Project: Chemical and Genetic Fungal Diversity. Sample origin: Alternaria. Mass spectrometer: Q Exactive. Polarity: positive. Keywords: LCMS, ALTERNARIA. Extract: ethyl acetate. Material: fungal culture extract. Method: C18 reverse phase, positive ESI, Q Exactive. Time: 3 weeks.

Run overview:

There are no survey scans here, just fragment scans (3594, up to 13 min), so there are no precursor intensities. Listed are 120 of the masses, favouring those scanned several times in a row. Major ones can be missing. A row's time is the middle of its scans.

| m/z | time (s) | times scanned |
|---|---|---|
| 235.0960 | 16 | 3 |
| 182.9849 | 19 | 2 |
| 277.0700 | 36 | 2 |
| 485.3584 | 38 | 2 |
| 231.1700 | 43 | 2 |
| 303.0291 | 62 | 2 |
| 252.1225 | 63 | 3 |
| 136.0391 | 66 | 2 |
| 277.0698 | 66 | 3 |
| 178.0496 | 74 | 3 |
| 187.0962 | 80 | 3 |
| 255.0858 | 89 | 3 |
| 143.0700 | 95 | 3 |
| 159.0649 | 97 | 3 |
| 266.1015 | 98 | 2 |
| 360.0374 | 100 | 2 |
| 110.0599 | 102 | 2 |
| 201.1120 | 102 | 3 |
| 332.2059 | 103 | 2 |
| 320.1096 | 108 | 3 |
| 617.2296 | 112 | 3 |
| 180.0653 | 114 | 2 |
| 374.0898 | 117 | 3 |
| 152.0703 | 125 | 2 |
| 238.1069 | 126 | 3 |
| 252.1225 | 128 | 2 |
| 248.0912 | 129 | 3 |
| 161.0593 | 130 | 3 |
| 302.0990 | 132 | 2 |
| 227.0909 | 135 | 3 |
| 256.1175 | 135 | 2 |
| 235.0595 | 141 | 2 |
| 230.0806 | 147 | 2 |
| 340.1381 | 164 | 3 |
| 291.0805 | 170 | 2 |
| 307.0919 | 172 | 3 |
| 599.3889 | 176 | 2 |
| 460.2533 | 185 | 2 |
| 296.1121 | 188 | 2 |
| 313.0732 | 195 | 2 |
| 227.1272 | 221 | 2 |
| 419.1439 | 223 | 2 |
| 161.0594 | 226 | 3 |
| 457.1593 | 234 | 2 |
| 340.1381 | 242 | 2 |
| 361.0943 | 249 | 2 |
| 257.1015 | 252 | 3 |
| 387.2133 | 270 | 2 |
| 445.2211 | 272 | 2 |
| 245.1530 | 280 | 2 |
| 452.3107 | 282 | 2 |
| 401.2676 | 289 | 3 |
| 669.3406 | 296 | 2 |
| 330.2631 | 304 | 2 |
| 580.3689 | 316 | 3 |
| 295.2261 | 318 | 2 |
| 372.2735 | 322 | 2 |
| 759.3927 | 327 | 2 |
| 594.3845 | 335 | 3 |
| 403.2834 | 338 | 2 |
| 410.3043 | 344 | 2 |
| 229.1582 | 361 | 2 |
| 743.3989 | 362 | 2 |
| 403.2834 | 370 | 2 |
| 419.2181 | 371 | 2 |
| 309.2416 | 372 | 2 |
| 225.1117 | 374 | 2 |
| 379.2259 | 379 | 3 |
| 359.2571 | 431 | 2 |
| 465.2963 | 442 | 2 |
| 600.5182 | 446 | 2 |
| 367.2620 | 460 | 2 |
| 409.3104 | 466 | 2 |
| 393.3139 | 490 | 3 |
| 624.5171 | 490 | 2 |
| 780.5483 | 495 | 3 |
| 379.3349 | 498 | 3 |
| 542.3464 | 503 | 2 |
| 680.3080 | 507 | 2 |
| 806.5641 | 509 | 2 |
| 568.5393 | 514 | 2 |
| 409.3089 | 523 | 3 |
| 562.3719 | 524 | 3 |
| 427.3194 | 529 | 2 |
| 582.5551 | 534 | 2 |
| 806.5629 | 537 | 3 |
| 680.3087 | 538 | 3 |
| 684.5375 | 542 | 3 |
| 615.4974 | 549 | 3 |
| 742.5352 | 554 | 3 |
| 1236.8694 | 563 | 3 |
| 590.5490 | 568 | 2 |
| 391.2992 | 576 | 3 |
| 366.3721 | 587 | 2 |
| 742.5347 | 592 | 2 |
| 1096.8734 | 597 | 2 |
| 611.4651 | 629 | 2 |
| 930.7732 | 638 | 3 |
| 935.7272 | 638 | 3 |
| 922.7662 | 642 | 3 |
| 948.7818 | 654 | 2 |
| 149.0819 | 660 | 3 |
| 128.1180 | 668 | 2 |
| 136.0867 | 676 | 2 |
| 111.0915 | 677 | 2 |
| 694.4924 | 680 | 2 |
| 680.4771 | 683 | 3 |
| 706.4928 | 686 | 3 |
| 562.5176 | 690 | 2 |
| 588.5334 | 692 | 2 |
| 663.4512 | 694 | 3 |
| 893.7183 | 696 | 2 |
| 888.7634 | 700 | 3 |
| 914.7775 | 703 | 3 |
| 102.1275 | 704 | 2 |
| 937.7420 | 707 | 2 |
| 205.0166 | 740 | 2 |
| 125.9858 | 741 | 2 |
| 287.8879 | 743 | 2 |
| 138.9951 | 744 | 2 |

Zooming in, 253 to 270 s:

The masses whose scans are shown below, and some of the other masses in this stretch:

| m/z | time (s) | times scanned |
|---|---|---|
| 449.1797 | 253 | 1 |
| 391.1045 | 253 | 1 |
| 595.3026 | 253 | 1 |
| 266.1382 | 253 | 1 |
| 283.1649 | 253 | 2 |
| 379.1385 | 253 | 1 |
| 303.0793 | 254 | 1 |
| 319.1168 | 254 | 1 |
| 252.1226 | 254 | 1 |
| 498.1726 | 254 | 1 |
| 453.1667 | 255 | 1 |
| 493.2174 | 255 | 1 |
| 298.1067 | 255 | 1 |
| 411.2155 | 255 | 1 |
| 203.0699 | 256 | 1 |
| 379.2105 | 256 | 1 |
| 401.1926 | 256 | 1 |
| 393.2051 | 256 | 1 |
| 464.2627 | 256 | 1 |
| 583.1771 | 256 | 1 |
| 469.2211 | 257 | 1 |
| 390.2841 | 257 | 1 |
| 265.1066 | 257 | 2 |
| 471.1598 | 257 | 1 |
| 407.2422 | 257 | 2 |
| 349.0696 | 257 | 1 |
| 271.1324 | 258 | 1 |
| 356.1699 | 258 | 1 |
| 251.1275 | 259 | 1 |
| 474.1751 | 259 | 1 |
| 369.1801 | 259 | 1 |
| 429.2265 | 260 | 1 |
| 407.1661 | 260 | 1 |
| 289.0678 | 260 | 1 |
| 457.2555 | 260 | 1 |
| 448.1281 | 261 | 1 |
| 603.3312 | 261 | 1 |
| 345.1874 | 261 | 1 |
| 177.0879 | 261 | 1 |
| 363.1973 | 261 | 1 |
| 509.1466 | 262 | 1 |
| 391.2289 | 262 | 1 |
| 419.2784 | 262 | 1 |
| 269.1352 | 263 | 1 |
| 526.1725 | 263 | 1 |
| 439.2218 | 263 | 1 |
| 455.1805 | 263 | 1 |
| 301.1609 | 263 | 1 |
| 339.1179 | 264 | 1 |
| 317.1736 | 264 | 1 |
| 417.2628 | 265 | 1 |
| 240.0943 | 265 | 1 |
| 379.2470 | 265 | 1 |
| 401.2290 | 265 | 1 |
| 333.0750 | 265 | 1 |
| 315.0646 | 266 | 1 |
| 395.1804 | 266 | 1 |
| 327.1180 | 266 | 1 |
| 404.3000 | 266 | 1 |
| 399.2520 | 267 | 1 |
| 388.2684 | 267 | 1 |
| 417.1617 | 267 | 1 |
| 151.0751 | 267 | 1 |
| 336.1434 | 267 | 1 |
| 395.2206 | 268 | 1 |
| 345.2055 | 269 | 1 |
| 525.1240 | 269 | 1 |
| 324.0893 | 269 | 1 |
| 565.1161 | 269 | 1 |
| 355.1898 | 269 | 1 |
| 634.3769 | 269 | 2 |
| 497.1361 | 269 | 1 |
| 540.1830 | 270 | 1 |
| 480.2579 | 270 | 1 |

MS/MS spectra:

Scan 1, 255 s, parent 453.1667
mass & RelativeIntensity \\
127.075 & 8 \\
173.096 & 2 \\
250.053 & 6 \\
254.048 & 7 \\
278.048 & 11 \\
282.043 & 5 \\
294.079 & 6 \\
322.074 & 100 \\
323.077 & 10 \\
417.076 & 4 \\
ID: Best ion formula, uncertain: C24H30KO6+. This ion alone may not settle the call.

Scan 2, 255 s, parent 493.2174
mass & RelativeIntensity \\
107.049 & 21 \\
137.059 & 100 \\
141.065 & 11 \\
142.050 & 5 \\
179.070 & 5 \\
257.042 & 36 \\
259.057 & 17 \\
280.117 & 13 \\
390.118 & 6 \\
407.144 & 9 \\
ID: Fragments with one fitting formula: 142.050 C6H8NO3+, 141.065 C6H9N2O2+, 137.059 C8H9O2+, 107.049 C7H7O+. No confident formula. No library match.

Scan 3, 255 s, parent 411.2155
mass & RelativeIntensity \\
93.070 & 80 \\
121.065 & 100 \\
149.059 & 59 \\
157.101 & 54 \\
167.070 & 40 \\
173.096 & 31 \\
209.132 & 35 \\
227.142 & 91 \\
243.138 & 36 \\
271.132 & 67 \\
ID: Ion formula C25H31O5+; adduct and structure open.
Peaks:
m/z 93.070 C7H9+
m/z 121.065 C8H9O+
m/z 149.059 C9H9O2+
m/z 157.101 C12H13+
m/z 167.070 C9H11O3+
m/z 173.096 C12H13O+
m/z 209.132 C16H17+
m/z 227.142 C16H19O+
m/z 243.138 C16H19O2+
m/z 271.132 C17H19O3+

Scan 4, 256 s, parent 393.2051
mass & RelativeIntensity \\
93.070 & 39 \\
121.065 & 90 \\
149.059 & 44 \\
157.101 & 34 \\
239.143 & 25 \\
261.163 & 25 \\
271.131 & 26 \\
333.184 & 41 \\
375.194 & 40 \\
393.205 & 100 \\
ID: Ion formula C25H29O4+; adduct and structure open.
Peaks:
m/z 93.070 C7H9+
m/z 121.065 C8H9O+
m/z 149.059 C9H9O2+
m/z 157.101 C12H13+
m/z 239.143 C17H19O+
m/z 261.163 C20H21+
m/z 333.184 C23H25O2+ loss of C2H4O2
m/z 375.194 C25H27O3+ loss of H2O
m/z 393.205 C25H29O4+ (precursor)

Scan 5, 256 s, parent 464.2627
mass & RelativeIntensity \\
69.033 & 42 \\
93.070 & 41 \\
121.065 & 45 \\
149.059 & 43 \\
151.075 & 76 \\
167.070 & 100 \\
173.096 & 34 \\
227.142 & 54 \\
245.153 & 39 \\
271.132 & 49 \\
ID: C25H38NO7+; most likely C25H34O7 as [M+NH4]+. No structure assigned.
Peaks:
m/z 69.033 C4H5O+
m/z 93.070 C7H9+
m/z 121.065 C8H9O+
m/z 149.059 C9H9O2+
m/z 151.075 C9H11O2+
m/z 167.070 C9H11O3+
m/z 173.096 C12H13O+
m/z 227.142 C16H19O+
m/z 245.153 C16H21O2+
m/z 271.132 C17H19O3+

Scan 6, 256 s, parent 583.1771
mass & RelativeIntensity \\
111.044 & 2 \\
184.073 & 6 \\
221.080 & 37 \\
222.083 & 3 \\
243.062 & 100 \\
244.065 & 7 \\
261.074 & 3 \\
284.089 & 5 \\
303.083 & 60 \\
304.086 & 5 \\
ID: Best ion formula, uncertain: C28H32NaO12+.
Peaks:
m/z 221.080 C12H13O4+
m/z 243.062 C12H12NaO4+
m/z 303.083 C14H16NaO6+

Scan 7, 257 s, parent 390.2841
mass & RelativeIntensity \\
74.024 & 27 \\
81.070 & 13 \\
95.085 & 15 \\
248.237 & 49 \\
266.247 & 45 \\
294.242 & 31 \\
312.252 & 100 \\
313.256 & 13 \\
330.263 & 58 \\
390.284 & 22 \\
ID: C20H40NO6+; most likely C20H39NO6 as [M+H]+. No structure assigned.
Peaks:
m/z 74.024 C2H4NO2+
m/z 81.070 C6H9+
m/z 95.085 C7H11+
m/z 248.237 C17H30N+
m/z 266.247 C17H32NO+
m/z 294.242 C18H32NO2+
m/z 312.252 C18H34NO3+ loss of C2H6O3
m/z 330.263 C18H36NO4+ loss of C2H4O2
m/z 390.284 C20H40NO6+ (precursor)

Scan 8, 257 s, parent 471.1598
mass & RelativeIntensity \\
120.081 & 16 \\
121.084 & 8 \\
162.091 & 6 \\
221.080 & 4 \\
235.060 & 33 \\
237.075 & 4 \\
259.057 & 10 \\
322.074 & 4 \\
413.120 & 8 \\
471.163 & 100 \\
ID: Fragments with one fitting formula: 120.081 C8H10N+. Commonly read as 120.081 (phenylalanine immonium), though other structures fit. No confident formula. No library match.

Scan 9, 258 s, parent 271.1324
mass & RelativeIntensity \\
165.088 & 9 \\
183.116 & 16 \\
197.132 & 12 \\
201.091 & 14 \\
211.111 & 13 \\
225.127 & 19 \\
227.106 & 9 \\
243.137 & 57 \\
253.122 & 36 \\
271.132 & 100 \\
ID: Ion formula C17H19O3+; adduct and structure open.
Peaks:
m/z 183.116 C14H15+ loss of C3H4O3
m/z 197.132 C15H17+ loss of C2H2O3
m/z 201.091 C13H13O2+ loss of C4H6O
m/z 211.111 C15H15O+ loss of C2H4O2
m/z 225.127 C16H17O+ loss of CH2O2
m/z 227.106 C15H15O2+ loss of C2H4O
m/z 243.137 C16H19O2+ loss of CO
m/z 253.122 C17H17O2+ loss of H2O
m/z 271.132 C17H19O3+ (precursor)

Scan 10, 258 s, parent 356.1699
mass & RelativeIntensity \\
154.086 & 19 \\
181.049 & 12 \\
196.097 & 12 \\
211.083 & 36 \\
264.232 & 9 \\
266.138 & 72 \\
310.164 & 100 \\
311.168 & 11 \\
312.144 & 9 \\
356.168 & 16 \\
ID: Best ion formula, uncertain: C17H26NO7+.
Peaks:
m/z 154.086 C8H12NO2+
m/z 181.049 C9H9O4+
m/z 196.097 C10H14NO3+
m/z 211.083 C10H13NO4+•
m/z 266.138 C14H20NO4+ loss of C3H6O3
m/z 310.164 C16H24NO5+ loss of CH2O2
m/z 312.144 C15H22NO6+ loss of C2H4O
m/z 356.168 C17H26NO7+ (precursor)

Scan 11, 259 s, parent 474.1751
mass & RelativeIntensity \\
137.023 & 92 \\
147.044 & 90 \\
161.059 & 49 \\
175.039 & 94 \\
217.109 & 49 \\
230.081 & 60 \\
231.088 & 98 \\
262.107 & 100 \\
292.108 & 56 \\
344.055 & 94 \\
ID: No confident formula. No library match.

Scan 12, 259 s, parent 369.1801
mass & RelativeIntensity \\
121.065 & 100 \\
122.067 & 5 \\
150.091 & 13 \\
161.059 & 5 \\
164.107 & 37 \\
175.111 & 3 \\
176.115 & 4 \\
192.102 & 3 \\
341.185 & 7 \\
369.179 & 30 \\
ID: C21H25N2O4+; most likely C21H24N2O4 as [M+H]+. No structure assigned. Likely class: Carboxylic acids and derivatives.
Peaks:
m/z 121.065 C8H9O+
m/z 150.091 C9H12NO+
m/z 161.059 C10H9O2+
m/z 164.107 C10H14NO+
m/z 341.185 C20H25N2O3+ loss of CO
m/z 369.179 C21H25N2O4+ (precursor)
Ranked candidates for C21H24N2O4 [M+H]+:
COc1ccc(CC2NC(=O)C(Cc3ccc(OC)cc3)N(C)C2=O)cc1 (in silico) 0.16
COc1ccc(CC2C(=O)N(C)C(Cc3ccc(O)cc3)C(=O)N2C)cc1 (in silico) 0.04
other 0.80

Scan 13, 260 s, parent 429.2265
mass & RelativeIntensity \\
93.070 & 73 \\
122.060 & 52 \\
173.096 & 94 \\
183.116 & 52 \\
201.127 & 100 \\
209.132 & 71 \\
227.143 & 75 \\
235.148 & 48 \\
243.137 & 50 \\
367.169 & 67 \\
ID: Ion formula C25H33O6+; adduct and structure open.
Peaks:
m/z 93.070 C7H9+
m/z 173.096 C12H13O+
m/z 183.116 C14H15+
m/z 201.127 C14H17O+
m/z 209.132 C16H17+
m/z 227.143 C16H19O+
m/z 235.148 C18H19+
m/z 243.137 C16H19O2+

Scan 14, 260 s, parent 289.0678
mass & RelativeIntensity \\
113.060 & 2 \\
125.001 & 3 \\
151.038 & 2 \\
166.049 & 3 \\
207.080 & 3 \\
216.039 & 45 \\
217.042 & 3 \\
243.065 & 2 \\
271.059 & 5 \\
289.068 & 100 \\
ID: Best ion formula, uncertain: C13H14NaO6+.
Peaks:
m/z 151.038 C8H7O3+
m/z 216.039 C10H9NaO4+•
m/z 289.068 C13H14NaO6+ (precursor)

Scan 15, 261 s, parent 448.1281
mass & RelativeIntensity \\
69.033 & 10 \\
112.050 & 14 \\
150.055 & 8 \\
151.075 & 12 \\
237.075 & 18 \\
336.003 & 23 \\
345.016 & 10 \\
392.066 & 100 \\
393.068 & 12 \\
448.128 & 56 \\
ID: Neutral losses: C4H8 to 392.066. Fragments with one fitting formula: 151.075 C9H11O2+, 112.050 C4H6N3O+, 69.033 C4H5O+. No confident formula. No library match.

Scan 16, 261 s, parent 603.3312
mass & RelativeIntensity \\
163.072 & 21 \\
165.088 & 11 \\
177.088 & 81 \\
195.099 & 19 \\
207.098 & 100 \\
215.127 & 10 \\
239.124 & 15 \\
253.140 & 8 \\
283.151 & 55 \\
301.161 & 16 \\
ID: No confident formula. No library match.

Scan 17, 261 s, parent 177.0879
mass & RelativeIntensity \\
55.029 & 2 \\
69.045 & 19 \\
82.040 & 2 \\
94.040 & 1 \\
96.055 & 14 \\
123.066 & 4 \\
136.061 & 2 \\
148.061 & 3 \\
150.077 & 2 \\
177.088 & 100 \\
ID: C7H9N6+; most likely C7H8N6 as [M+H]+. No structure assigned.
Peaks:
m/z 55.029 C2H3N2+
m/z 69.045 C3H5N2+
m/z 82.040 C3H4N3+ loss of C4H5N3
m/z 94.040 C4H4N3+ loss of C3H5N3
m/z 96.055 C4H6N3+ loss of C3H3N3
m/z 123.066 C5H7N4+ loss of C2H2N2
m/z 136.061 C5H6N5+ loss of C2H3N
m/z 148.061 C6H6N5+ loss of CH3N
m/z 150.077 C6H8N5+ loss of HCN
m/z 177.088 C7H9N6+ (precursor)

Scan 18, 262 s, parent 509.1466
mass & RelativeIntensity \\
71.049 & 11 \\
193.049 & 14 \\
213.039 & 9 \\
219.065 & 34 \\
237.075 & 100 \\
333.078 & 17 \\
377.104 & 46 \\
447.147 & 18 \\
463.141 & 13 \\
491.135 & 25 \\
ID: Neutral losses: H2O to 491.135, CH2O2 to 463.141, C5H8O4 to 377.104. Fragments with one fitting formula: 71.049 C4H7O+. Formula candidates: C26H26N2O7P+, score 0.38. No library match.

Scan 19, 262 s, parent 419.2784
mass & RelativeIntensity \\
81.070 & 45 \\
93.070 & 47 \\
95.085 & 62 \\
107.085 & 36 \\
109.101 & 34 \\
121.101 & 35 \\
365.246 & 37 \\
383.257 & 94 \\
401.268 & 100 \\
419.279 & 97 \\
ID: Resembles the [M+H]+ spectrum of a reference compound (CC(CCC(=O)O)C1CCC2C3CC(=O)C4CC(O)CCC4(C)C3CCC12C, m/z 391.2843); the precursor differs by +CO. That gives C25H38O5 ([M+H]+). The link is tentative.
Peaks:
m/z 81.070 C6H9+
m/z 93.070 C7H9+
m/z 95.085 C7H11+
m/z 107.085 C8H11+
m/z 109.101 C8H13+
m/z 121.101 C9H13+
m/z 365.246 C25H33O2+ loss of 3 H2O
m/z 383.257 C25H35O3+ loss of 2 H2O
m/z 401.268 C25H37O4+ loss of H2O
m/z 419.279 C25H39O5+ (precursor)

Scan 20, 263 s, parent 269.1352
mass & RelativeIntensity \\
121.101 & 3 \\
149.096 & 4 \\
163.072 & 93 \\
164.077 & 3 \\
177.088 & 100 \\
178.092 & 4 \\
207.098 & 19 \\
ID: Formula candidates: C12H22NaO5+, score 0.24. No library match.

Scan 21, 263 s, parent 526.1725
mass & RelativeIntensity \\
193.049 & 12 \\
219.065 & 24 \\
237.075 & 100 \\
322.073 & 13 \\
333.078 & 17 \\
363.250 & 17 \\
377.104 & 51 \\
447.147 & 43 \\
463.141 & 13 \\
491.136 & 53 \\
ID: Neutral losses: H2O + NH3 to 491.136. Formula candidates: C26H29N3O7P+, score 0.57; C31H25N3NaO4+, score 0.10. Top candidate: [M+H]+ of C26H28N3O7P. Under C26H29N3O7P+: fragments: 491.136 C26H24N2O6P+, 463.141 C25H24N2O5P+, 447.147 C25H24N2O4P+, 377.104 C21H18N2O3P+, 219.065 C12H11O4+, 193.049 C10H9O4+. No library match.

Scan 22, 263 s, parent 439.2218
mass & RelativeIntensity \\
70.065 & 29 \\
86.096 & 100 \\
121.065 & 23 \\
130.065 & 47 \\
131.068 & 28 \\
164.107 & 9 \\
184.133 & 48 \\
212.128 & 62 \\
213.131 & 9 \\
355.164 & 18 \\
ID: C25H31N2O5+; most likely C25H30N2O5 as [M+H]+. No structure assigned.
Peaks:
m/z 70.065 C4H8N+
m/z 86.096 C5H12N+
m/z 121.065 C8H9O+
m/z 130.065 C9H8N+
m/z 164.107 C10H14NO+
m/z 184.133 C10H18NO2+
m/z 212.128 C11H18NO3+
m/z 355.164 C20H23N2O4+ loss of C5H8O

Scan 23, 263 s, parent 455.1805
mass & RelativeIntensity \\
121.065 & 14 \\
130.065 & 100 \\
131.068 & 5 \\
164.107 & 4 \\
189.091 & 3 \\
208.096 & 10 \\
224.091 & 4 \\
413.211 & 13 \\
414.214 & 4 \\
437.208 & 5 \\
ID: Fragments with one fitting formula: 130.065 C9H8N+, 121.065 C8H9O+. Commonly read as 130.065 (indole methylene), though other structures fit. No confident formula. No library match.

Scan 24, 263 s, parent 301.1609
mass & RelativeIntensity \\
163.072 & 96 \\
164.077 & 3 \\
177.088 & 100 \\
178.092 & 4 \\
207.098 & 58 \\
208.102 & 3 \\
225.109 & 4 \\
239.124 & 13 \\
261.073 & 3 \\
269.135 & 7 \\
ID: C11H21N6O4+; most likely C11H20N6O4 as [M+H]+. No structure assigned.
Peaks:
m/z 163.072 C6H7N6+
m/z 207.098 C8H11N6O+
m/z 225.109 C8H13N6O2+ loss of C3H8O2
m/z 239.124 C9H15N6O2+ loss of C2H6O2
m/z 269.135 C10H17N6O3+ loss of CH4O
Ranked candidates:
COCNc1nc(N(CO)COC)nc(N(CO)COC)n1 as [M+H-H2O]+ 0.18
COCNc1nc(NC(C)=O)nc(N(COC)COC)n1 as [M+H]+ 0.07
COCN(CO)c1nc(NCO)nc(N(COC)COC)n1 as [M+H-H2O]+ 0.06
COCNc1nc(N(C)COC)nc(N(C=O)COC)n1 as [M+H]+ 0.04
other 0.65

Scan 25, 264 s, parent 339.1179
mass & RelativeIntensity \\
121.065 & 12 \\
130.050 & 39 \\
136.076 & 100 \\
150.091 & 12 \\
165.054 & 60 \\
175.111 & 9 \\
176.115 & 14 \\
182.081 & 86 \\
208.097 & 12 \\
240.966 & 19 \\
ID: Comes out with scan 24, and the two masses fit one molecule, C11H20N6O4, as [M+H]+ there and [M+K]+ here. From this scan alone: C15H19N2O7+; most likely C15H18N2O7 as [M+H]+. No structure assigned.
Peaks:
m/z 121.065 C8H9O+
m/z 130.050 C5H8NO3+
m/z 136.076 C8H10NO+
m/z 150.091 C9H12NO+
m/z 165.054 C9H9O3+
m/z 175.111 C12H15O+
m/z 182.081 C9H12NO3+
m/z 208.097 C11H14NO3+

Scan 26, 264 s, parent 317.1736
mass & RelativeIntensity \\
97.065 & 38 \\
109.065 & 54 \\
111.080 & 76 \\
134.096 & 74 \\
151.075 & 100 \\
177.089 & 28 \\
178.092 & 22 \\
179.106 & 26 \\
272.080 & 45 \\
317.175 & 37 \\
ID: C19H25O4+; most likely C19H24O4 as [M+H]+. No structure assigned.
Peaks:
m/z 97.065 C6H9O+
m/z 109.065 C7H9O+
m/z 111.080 C7H11O+
m/z 151.075 C9H11O2+
m/z 179.106 C11H15O2+
m/z 317.175 C19H25O4+ (precursor)

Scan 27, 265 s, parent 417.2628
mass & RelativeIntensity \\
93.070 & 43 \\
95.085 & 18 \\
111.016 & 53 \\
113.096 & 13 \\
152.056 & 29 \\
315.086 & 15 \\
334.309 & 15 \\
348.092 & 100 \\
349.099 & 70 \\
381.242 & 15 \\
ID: Ion formula C25H37O5+; adduct and structure open. This scan alone may not settle the call.

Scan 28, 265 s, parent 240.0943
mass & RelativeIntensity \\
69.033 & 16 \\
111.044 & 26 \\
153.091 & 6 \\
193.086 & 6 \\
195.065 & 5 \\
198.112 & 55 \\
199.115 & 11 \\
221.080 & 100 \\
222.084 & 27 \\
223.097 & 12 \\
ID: C12H15O5+; most likely C12H14O5 as [M+H]+. No structure assigned. What was isolated is the M+1 isotope of that ion.

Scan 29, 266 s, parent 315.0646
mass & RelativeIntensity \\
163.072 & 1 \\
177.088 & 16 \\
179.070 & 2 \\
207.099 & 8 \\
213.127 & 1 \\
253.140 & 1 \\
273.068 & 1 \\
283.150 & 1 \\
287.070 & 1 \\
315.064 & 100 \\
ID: Best ion formula, uncertain: C20H11O4+. This ion alone may not settle the call.

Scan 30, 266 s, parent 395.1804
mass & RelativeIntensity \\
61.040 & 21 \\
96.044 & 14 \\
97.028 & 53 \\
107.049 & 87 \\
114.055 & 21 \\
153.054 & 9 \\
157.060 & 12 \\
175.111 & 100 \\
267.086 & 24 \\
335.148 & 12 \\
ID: Best ion formula, uncertain: C19H27N2O7+.
Peaks:
m/z 96.044 C5H6NO+
m/z 97.028 C5H5O2+
m/z 107.049 C7H7O+
m/z 114.055 C5H8NO2+
m/z 153.054 C8H9O3+
m/z 157.060 C6H9N2O3+
m/z 175.111 C12H15O+
m/z 267.086 C13H15O6+
m/z 335.148 C18H23O6+ loss of CH4N2O

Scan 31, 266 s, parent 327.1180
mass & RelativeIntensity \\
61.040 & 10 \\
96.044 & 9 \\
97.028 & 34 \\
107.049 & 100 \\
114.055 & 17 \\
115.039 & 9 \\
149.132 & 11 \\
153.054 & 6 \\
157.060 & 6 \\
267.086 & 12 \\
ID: C14H19N2O7+; most likely C14H18N2O7 as [M+H]+. No structure assigned.
Peaks:
m/z 96.044 C5H6NO+
m/z 97.028 C5H5O2+
m/z 107.049 C7H7O+
m/z 114.055 C5H8NO2+
m/z 115.039 C5H7O3+
m/z 149.132 C11H17+
m/z 153.054 C8H9O3+
m/z 157.060 C6H9N2O3+
m/z 267.086 C13H15O6+ loss of CH4N2O

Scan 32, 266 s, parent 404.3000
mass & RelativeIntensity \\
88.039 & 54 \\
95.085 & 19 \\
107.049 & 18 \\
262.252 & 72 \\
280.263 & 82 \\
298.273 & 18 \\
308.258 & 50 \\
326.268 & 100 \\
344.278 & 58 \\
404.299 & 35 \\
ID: C21H42NO6+; most likely C21H41NO6 as [M+H]+. No structure assigned.
Peaks:
m/z 88.039 C3H6NO2+
m/z 95.085 C7H11+
m/z 107.049 C7H7O+
m/z 262.252 C18H32N+
m/z 280.263 C18H34NO+
m/z 298.273 C18H36NO2+
m/z 308.258 C19H34NO2+
m/z 326.268 C19H36NO3+ loss of C2H6O3
m/z 344.278 C19H38NO4+ loss of C2H4O2
m/z 404.299 C21H42NO6+ (precursor)

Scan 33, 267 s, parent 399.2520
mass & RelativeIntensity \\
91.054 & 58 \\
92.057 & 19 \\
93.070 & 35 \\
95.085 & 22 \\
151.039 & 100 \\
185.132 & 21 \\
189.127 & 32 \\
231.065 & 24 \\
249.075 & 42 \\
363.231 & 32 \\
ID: Ion formula C25H35O4+; adduct and structure open.
Peaks:
m/z 91.054 C7H7+
m/z 93.070 C7H9+
m/z 95.085 C7H11+
m/z 151.039 C8H7O3+
m/z 185.132 C14H17+
m/z 189.127 C13H17O+
m/z 231.065 C13H11O4+
m/z 363.231 C25H31O2+ loss of 2 H2O

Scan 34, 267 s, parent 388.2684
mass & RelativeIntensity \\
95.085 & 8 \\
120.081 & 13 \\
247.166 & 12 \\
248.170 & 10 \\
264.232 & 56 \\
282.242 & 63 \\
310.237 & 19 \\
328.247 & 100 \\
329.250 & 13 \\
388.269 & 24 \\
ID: C20H38NO6+; most likely C20H37NO6 as [M+H]+. No structure assigned.
Peaks:
m/z 95.085 C7H11+
m/z 120.081 C8H10N+
m/z 264.232 C17H30NO+
m/z 282.242 C17H32NO2+
m/z 310.237 C18H32NO3+ loss of C2H6O3
m/z 328.247 C18H34NO4+ loss of C2H4O2
m/z 388.269 C20H38NO6+ (precursor)

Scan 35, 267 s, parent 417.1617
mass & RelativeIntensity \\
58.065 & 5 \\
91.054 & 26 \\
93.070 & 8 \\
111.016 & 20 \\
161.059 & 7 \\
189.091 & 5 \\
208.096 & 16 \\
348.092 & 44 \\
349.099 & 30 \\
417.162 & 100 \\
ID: Neutral losses: C5H8 to 349.099. Fragments with one fitting formula: 93.070 C7H9+, 91.054 C7H7+, 58.065 C3H8N+. Commonly read as 91.054 (benzyl or tropylium), though other structures fit. No confident formula. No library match.

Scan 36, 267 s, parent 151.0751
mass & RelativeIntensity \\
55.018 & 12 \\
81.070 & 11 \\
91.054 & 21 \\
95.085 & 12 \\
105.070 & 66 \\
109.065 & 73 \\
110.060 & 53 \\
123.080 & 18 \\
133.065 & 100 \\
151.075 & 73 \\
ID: Ion formula C9H11O2+; adduct and structure open.
Peaks:
m/z 55.018 C3H3O+ loss of C6H8O
m/z 81.070 C6H9+ loss of C3H2O2
m/z 91.054 C7H7+ loss of C2H4O2
m/z 95.085 C7H11+ loss of C2O2
m/z 105.070 C8H9+ loss of CH2O2
m/z 109.065 C7H9O+ loss of C2H2O
m/z 123.080 C8H11O+ loss of CO
m/z 133.065 C9H9O+ loss of H2O
m/z 151.075 C9H11O2+ (precursor)

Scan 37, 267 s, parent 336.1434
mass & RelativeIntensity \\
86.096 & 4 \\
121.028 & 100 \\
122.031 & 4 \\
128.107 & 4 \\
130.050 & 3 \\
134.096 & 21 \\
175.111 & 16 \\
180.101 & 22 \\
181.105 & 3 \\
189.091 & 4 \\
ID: C17H22NO6+; most likely C17H21NO6 as [M+H]+. No structure assigned.
Peaks:
m/z 86.096 C5H12N+
m/z 121.028 C7H5O2+
m/z 134.096 C9H12N+
m/z 175.111 C12H15O+
m/z 180.101 C10H14NO2+

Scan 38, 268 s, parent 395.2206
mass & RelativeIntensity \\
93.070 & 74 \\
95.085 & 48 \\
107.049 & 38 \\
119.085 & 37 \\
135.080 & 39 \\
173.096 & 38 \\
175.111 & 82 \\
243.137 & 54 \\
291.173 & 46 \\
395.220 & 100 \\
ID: Ion formula C25H31O4+; adduct and structure open.
Peaks:
m/z 93.070 C7H9+
m/z 95.085 C7H11+
m/z 107.049 C7H7O+
m/z 119.085 C9H11+
m/z 135.080 C9H11O+
m/z 173.096 C12H13O+
m/z 175.111 C12H15O+
m/z 243.137 C16H19O2+
m/z 291.173 C21H23O+
m/z 395.220 C25H31O4+ (precursor)

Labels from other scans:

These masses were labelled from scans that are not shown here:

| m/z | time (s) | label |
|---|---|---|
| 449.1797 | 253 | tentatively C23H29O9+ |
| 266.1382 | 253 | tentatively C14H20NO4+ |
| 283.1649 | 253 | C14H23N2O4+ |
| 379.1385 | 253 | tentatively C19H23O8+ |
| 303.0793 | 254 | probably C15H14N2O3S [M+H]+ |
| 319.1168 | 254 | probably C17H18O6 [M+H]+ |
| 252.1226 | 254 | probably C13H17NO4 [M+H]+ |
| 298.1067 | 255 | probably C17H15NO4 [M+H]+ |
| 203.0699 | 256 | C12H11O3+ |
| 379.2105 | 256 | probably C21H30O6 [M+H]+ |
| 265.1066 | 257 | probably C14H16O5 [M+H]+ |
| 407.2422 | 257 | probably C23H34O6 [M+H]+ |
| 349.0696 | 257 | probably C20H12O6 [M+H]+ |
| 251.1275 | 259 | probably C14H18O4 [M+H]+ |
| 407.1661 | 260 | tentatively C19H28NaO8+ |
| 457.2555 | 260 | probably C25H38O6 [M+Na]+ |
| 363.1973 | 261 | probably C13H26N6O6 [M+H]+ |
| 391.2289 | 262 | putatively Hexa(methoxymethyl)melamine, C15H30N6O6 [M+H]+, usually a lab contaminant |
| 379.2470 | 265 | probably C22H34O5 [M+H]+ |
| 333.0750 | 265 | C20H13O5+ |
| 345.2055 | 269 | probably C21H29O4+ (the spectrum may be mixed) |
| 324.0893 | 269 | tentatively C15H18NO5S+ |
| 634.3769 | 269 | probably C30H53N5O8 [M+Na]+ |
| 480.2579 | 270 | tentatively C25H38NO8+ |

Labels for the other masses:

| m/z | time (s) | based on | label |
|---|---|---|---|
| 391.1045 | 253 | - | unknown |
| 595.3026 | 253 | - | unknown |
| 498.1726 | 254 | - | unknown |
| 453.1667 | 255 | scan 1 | tentatively C24H30KO6+ |
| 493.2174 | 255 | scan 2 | unknown |
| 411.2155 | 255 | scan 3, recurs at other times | C25H31O5+ (perhaps background, or a peak's tail) |
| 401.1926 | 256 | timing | probably [M+Na]+ of the molecule that gives 379.2105 (C21H30O6) |
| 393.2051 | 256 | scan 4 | C25H29O4+ |
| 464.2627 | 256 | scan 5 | probably C25H34O7 [M+NH4]+ |
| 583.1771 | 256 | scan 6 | tentatively C28H32NaO12+ |
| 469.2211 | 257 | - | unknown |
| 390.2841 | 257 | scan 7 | probably C20H39NO6 [M+H]+ |
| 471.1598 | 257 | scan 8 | unknown |
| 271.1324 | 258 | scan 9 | C17H19O3+ |
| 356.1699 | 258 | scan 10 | tentatively C17H26NO7+ |
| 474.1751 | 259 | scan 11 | unknown |
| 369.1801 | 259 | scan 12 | probably C21H24N2O4 [M+H]+ |
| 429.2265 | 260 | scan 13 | C25H33O6+ |
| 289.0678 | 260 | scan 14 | tentatively C13H14NaO6+ |
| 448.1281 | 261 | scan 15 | unknown |
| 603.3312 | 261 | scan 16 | unknown |
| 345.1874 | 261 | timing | probably [M+H-H2O]+ of the molecule that gives 363.1973 (C13H26N6O6) |
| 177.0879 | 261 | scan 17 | probably C7H8N6 [M+H]+ |
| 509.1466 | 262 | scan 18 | unknown |
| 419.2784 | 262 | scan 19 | probably C25H38O5 [M+H]+ |
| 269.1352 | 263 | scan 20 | unknown |
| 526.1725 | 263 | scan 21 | unknown |
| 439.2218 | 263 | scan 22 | probably C25H30N2O5 [M+H]+ |
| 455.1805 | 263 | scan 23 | unknown |
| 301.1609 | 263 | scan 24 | probably C11H20N6O4 [M+H]+ |
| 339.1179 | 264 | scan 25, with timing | probably C15H18N2O7 [M+H]+, though it may just be [M+K]+ of the molecule that gives 301.1609 (C11H20N6O4) |
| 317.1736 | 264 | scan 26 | probably C19H24O4 [M+H]+ |
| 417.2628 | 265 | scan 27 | probably C25H37O5+ |
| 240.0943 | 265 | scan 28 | perhaps an isotope peak of C12H15O5+ |
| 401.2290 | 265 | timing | probably [M+Na]+ of the molecule that gives 379.2470 (C22H34O5) |
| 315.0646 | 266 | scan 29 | tentatively C20H11O4+ |
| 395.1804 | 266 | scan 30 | tentatively C19H27N2O7+ |
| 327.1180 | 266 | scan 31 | probably C14H18N2O7 [M+H]+ |
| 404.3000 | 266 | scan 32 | probably C21H41NO6 [M+H]+ |
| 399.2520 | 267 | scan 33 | C25H35O4+ |
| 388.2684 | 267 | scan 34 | probably C20H37NO6 [M+H]+ |
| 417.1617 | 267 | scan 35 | unknown |
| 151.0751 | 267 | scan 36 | C9H11O2+ |
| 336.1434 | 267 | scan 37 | probably C17H21NO6 [M+H]+ |
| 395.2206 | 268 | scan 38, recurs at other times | C25H31O4+ (perhaps background, or a peak's tail) |
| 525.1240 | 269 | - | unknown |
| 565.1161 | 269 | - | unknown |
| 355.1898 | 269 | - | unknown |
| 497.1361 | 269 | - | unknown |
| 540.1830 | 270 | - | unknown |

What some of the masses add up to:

- At 256 s, 2 masses probably come from one molecule, C21H30O6: 379.2105 [M+H]+ and 401.1926 [M+Na]+.
- At 261 s, 2 masses probably come from one molecule, C13H26N6O6: 363.1973 [M+H]+ and 345.1874 [M+H-H2O]+.
- At 265 s, 2 masses probably come from one molecule, C22H34O5: 379.2470 [M+H]+ and 401.2290 [M+Na]+.